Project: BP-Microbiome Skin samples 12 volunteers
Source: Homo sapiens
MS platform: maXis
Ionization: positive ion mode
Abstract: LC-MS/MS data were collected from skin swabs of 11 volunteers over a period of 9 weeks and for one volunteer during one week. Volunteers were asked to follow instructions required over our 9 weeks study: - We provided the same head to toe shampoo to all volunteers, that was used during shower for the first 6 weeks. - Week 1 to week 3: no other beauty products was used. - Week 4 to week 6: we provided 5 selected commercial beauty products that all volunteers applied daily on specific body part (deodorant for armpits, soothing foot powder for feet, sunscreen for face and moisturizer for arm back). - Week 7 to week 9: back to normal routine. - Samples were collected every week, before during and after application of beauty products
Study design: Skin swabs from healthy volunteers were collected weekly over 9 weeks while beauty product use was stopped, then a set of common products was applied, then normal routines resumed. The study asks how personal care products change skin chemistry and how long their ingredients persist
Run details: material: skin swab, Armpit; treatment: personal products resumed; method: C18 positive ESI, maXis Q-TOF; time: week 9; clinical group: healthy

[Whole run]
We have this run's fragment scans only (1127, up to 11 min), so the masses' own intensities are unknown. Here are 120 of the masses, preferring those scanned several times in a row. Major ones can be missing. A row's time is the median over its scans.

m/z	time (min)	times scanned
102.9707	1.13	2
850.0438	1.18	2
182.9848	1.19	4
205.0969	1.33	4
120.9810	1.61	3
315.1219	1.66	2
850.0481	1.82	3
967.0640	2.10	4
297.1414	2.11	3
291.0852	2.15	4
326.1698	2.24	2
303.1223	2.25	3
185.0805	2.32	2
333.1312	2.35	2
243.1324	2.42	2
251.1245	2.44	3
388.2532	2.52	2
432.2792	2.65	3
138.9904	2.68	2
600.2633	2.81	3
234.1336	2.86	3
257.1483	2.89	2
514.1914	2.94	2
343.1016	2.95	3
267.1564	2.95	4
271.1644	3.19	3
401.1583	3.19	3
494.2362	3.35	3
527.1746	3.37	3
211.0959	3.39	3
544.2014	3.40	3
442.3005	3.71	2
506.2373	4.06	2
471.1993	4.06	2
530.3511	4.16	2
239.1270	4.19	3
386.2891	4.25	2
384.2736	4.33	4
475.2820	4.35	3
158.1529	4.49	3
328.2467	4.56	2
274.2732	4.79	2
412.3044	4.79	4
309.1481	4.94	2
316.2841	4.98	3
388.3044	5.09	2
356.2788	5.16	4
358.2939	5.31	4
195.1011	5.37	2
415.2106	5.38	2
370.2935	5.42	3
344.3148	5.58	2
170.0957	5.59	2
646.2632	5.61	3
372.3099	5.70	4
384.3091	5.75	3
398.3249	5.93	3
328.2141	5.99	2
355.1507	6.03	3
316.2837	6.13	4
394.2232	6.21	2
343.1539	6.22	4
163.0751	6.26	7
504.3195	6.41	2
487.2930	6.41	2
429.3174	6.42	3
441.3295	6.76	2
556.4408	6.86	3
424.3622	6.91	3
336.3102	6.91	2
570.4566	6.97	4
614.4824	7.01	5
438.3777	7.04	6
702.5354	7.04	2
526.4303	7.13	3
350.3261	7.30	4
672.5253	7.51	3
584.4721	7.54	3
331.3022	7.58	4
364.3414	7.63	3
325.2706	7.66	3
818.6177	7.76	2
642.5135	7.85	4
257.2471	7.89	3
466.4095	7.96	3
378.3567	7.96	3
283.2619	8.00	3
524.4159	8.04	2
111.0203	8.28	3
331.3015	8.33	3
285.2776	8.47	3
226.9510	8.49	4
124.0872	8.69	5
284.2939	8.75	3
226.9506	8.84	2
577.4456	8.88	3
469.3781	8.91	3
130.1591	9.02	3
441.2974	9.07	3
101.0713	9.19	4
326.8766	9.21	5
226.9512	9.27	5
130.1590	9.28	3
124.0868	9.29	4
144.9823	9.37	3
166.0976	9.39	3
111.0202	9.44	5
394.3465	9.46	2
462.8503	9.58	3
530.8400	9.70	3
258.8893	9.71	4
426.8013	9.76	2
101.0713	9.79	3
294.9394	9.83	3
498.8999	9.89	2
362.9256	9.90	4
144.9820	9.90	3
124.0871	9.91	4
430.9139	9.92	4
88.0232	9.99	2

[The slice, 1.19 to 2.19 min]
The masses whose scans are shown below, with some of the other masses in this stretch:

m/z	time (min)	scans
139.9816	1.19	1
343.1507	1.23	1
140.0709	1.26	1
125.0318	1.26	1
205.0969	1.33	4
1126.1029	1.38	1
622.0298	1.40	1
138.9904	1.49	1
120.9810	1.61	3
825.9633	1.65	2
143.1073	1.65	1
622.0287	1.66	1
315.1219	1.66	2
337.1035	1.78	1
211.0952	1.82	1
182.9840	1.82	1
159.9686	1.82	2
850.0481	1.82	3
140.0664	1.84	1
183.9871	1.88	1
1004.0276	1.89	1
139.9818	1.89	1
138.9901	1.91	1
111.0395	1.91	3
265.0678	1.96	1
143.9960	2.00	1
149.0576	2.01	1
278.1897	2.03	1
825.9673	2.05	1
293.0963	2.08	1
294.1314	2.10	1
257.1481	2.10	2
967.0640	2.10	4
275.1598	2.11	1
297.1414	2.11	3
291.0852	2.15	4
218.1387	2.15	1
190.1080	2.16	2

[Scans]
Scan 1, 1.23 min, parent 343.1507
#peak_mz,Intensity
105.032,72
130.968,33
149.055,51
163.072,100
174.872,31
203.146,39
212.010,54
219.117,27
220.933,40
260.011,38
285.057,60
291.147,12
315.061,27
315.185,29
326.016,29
Ion formula probably C20H23O5+. A better scan would help confirm this. Some main peaks are unassigned, so the spectrum may be mixed.

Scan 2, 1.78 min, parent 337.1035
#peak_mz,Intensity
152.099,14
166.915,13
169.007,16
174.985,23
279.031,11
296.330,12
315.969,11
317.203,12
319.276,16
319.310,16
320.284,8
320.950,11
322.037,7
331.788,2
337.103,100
Ion formula probably C18H18NaO5+. This ion alone may not settle the call. Some main peaks are unassigned, so the spectrum may be mixed.

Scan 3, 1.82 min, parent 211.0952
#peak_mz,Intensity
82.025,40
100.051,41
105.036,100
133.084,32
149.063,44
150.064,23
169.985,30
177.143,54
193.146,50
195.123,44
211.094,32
Ion formula probably C11H15O4+. A better scan would help confirm this. Some main peaks are unassigned, so the spectrum may be mixed.

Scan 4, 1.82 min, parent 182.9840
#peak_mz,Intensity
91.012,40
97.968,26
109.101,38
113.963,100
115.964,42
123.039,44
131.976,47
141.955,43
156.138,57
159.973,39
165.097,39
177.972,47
Reads as inorganic or metal-containing ion. A better scan would help confirm this.

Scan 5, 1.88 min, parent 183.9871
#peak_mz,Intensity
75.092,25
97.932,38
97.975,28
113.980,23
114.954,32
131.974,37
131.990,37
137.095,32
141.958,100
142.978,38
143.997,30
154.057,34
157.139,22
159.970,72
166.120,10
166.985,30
Reads as inorganic or metal-containing ion. A better scan would help confirm this.

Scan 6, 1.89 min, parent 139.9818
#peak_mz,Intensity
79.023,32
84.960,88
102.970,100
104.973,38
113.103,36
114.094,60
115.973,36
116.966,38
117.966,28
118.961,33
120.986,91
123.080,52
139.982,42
Reads as inorganic or metal-containing ion. A better scan would help confirm this.

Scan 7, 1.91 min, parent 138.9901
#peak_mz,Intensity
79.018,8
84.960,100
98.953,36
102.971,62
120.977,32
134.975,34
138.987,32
Reads as inorganic or metal-containing ion.

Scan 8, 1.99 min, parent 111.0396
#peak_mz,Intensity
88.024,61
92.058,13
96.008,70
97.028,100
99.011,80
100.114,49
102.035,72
Unknown.

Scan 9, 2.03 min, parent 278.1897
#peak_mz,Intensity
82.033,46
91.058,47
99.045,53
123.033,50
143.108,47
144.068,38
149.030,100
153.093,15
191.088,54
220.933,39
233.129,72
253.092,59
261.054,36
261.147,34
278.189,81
Ion formula probably C20H24N+. A better scan would help confirm this. Some main peaks are unassigned, so the spectrum may be mixed.

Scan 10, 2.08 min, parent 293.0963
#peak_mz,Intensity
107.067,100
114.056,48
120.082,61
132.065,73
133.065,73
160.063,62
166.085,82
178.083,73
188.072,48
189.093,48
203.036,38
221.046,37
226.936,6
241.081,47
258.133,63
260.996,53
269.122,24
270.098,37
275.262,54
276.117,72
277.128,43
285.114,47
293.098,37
Ion formula probably C10H17N2O8+. A better scan would help confirm this.

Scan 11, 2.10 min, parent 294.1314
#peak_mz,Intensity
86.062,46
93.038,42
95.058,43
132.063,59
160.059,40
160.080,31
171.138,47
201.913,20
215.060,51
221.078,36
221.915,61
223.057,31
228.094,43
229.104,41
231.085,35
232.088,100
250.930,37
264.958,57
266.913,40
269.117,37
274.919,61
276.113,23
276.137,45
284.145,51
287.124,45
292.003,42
Ion formula probably C15H20NO5+. A better scan would help confirm this. Some main peaks are unassigned, so the spectrum may be mixed.

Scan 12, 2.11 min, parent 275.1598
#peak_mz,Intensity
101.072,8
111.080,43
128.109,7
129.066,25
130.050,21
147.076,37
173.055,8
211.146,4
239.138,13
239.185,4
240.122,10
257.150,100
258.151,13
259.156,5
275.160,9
[M+H]+ of C12H22N2O5; best candidate, uncertain: N(2)-(3-hydroxy-3-methylhexanoyl)-glutamine, CCCC(C)(O)CC(=O)NC(CCC(N)=O)C(=O)O. Class: Carboxylic acids and derivatives.
Peak formulas, by exact mass:
  275.160 precursor
  257.150 C12H21N2O4+ (H2O lost)
  240.122 C12H18NO4+ (H2O + NH3 lost)
  239.138 C12H19N2O3+ (2 H2O lost)
  173.055 C6H9N2O4+
  147.076 C5H11N2O3+
  130.050 C5H8NO3+
  129.066 C5H9N2O2+
  111.080 C7H11O+
  101.072 C4H9N2O+
Possible structures for C12H22N2O5 [M+H]+ (probability):
  N(2)-(3-hydroxy-3-methylhexanoyl)-glutamine, CCCC(C)(O)CC(=O)NC(CCC(N)=O)C(=O)O (0.60)
  none of these (0.40)

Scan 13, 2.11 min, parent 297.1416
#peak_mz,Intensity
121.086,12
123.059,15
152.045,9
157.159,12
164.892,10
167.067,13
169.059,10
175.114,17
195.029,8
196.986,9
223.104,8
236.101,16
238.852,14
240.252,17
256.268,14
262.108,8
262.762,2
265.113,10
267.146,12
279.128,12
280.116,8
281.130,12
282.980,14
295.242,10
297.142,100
Elutes with scan 12, and together they fit one molecule, C12H22N2O5, as [M+H]+ there and [M+Na]+ here. So this ion is probably C12H22N2NaO5+.

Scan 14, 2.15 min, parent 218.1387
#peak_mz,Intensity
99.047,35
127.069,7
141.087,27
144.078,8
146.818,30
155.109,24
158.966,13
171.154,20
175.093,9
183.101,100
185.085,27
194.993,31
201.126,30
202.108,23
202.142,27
Ion formula probably C10H20NO4+. Some main peaks are unassigned, so the spectrum may be mixed.

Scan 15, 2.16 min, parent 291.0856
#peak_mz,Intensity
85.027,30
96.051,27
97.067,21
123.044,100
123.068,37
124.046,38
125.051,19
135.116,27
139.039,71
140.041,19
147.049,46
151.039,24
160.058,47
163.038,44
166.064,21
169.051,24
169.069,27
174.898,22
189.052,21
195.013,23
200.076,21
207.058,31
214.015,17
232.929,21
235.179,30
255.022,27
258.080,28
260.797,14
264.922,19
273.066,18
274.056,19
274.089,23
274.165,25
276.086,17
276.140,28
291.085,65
Ion formula probably C15H15O6+. Some main peaks are unassigned, so the spectrum may be mixed.

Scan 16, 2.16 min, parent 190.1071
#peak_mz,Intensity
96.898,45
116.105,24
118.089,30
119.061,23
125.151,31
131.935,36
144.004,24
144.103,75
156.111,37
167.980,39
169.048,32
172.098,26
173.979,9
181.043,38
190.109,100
Losses from the precursor: CH2O2 to 144.103, C2H2O3 to 116.105.

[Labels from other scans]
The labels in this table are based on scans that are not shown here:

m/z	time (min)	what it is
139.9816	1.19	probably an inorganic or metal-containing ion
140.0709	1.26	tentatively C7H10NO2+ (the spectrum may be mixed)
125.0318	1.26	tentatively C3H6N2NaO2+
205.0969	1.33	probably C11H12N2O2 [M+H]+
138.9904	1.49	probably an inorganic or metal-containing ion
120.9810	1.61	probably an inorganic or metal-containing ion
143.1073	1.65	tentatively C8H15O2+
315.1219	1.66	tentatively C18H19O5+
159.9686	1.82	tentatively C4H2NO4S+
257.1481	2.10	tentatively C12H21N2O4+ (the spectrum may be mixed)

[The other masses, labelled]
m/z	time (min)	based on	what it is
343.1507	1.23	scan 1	tentatively C20H23O5+ (the spectrum may be mixed)
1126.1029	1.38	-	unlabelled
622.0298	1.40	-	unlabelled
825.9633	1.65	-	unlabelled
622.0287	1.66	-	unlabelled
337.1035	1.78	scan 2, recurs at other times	tentatively C18H18NaO5+ (the spectrum may be mixed) (perhaps background, or a peak's tail)
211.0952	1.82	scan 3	tentatively C11H15O4+ (the spectrum may be mixed)
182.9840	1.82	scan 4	probably an inorganic or metal-containing ion
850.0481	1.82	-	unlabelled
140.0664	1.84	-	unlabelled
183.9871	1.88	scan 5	probably an inorganic or metal-containing ion
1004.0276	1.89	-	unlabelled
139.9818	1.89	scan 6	probably an inorganic or metal-containing ion
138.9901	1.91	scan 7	probably an inorganic or metal-containing ion
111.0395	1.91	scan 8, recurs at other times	unlabelled (perhaps background, or a peak's tail)
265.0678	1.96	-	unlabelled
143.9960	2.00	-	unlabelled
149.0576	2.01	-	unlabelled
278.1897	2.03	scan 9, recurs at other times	tentatively C20H24N+ (the spectrum may be mixed) (perhaps background, or a peak's tail)
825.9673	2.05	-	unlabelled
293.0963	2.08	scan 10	tentatively C10H17N2O8+
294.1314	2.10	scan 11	tentatively C15H20NO5+ (the spectrum may be mixed)
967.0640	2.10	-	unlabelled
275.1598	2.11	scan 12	tentatively N(2)-(3-hydroxy-3-methylhexanoyl)-glutamine, C12H22N2O5 [M+H]+
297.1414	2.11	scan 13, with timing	probably [M+Na]+ of the molecule that gives 275.1598 (tentatively N(2)-(3-hydroxy-3-methylhexanoyl)-glutamine)
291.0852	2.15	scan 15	tentatively C15H15O6+ (the spectrum may be mixed)
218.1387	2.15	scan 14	tentatively C10H20NO4+ (the spectrum may be mixed)
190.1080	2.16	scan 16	unlabelled

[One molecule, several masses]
- At 2.11 min, 2 masses probably come from one molecule, tentatively N(2)-(3-hydroxy-3-methylhexanoyl)-glutamine (C12H22N2O5): 275.1598 [M+H]+ and 297.1414 [M+Na]+.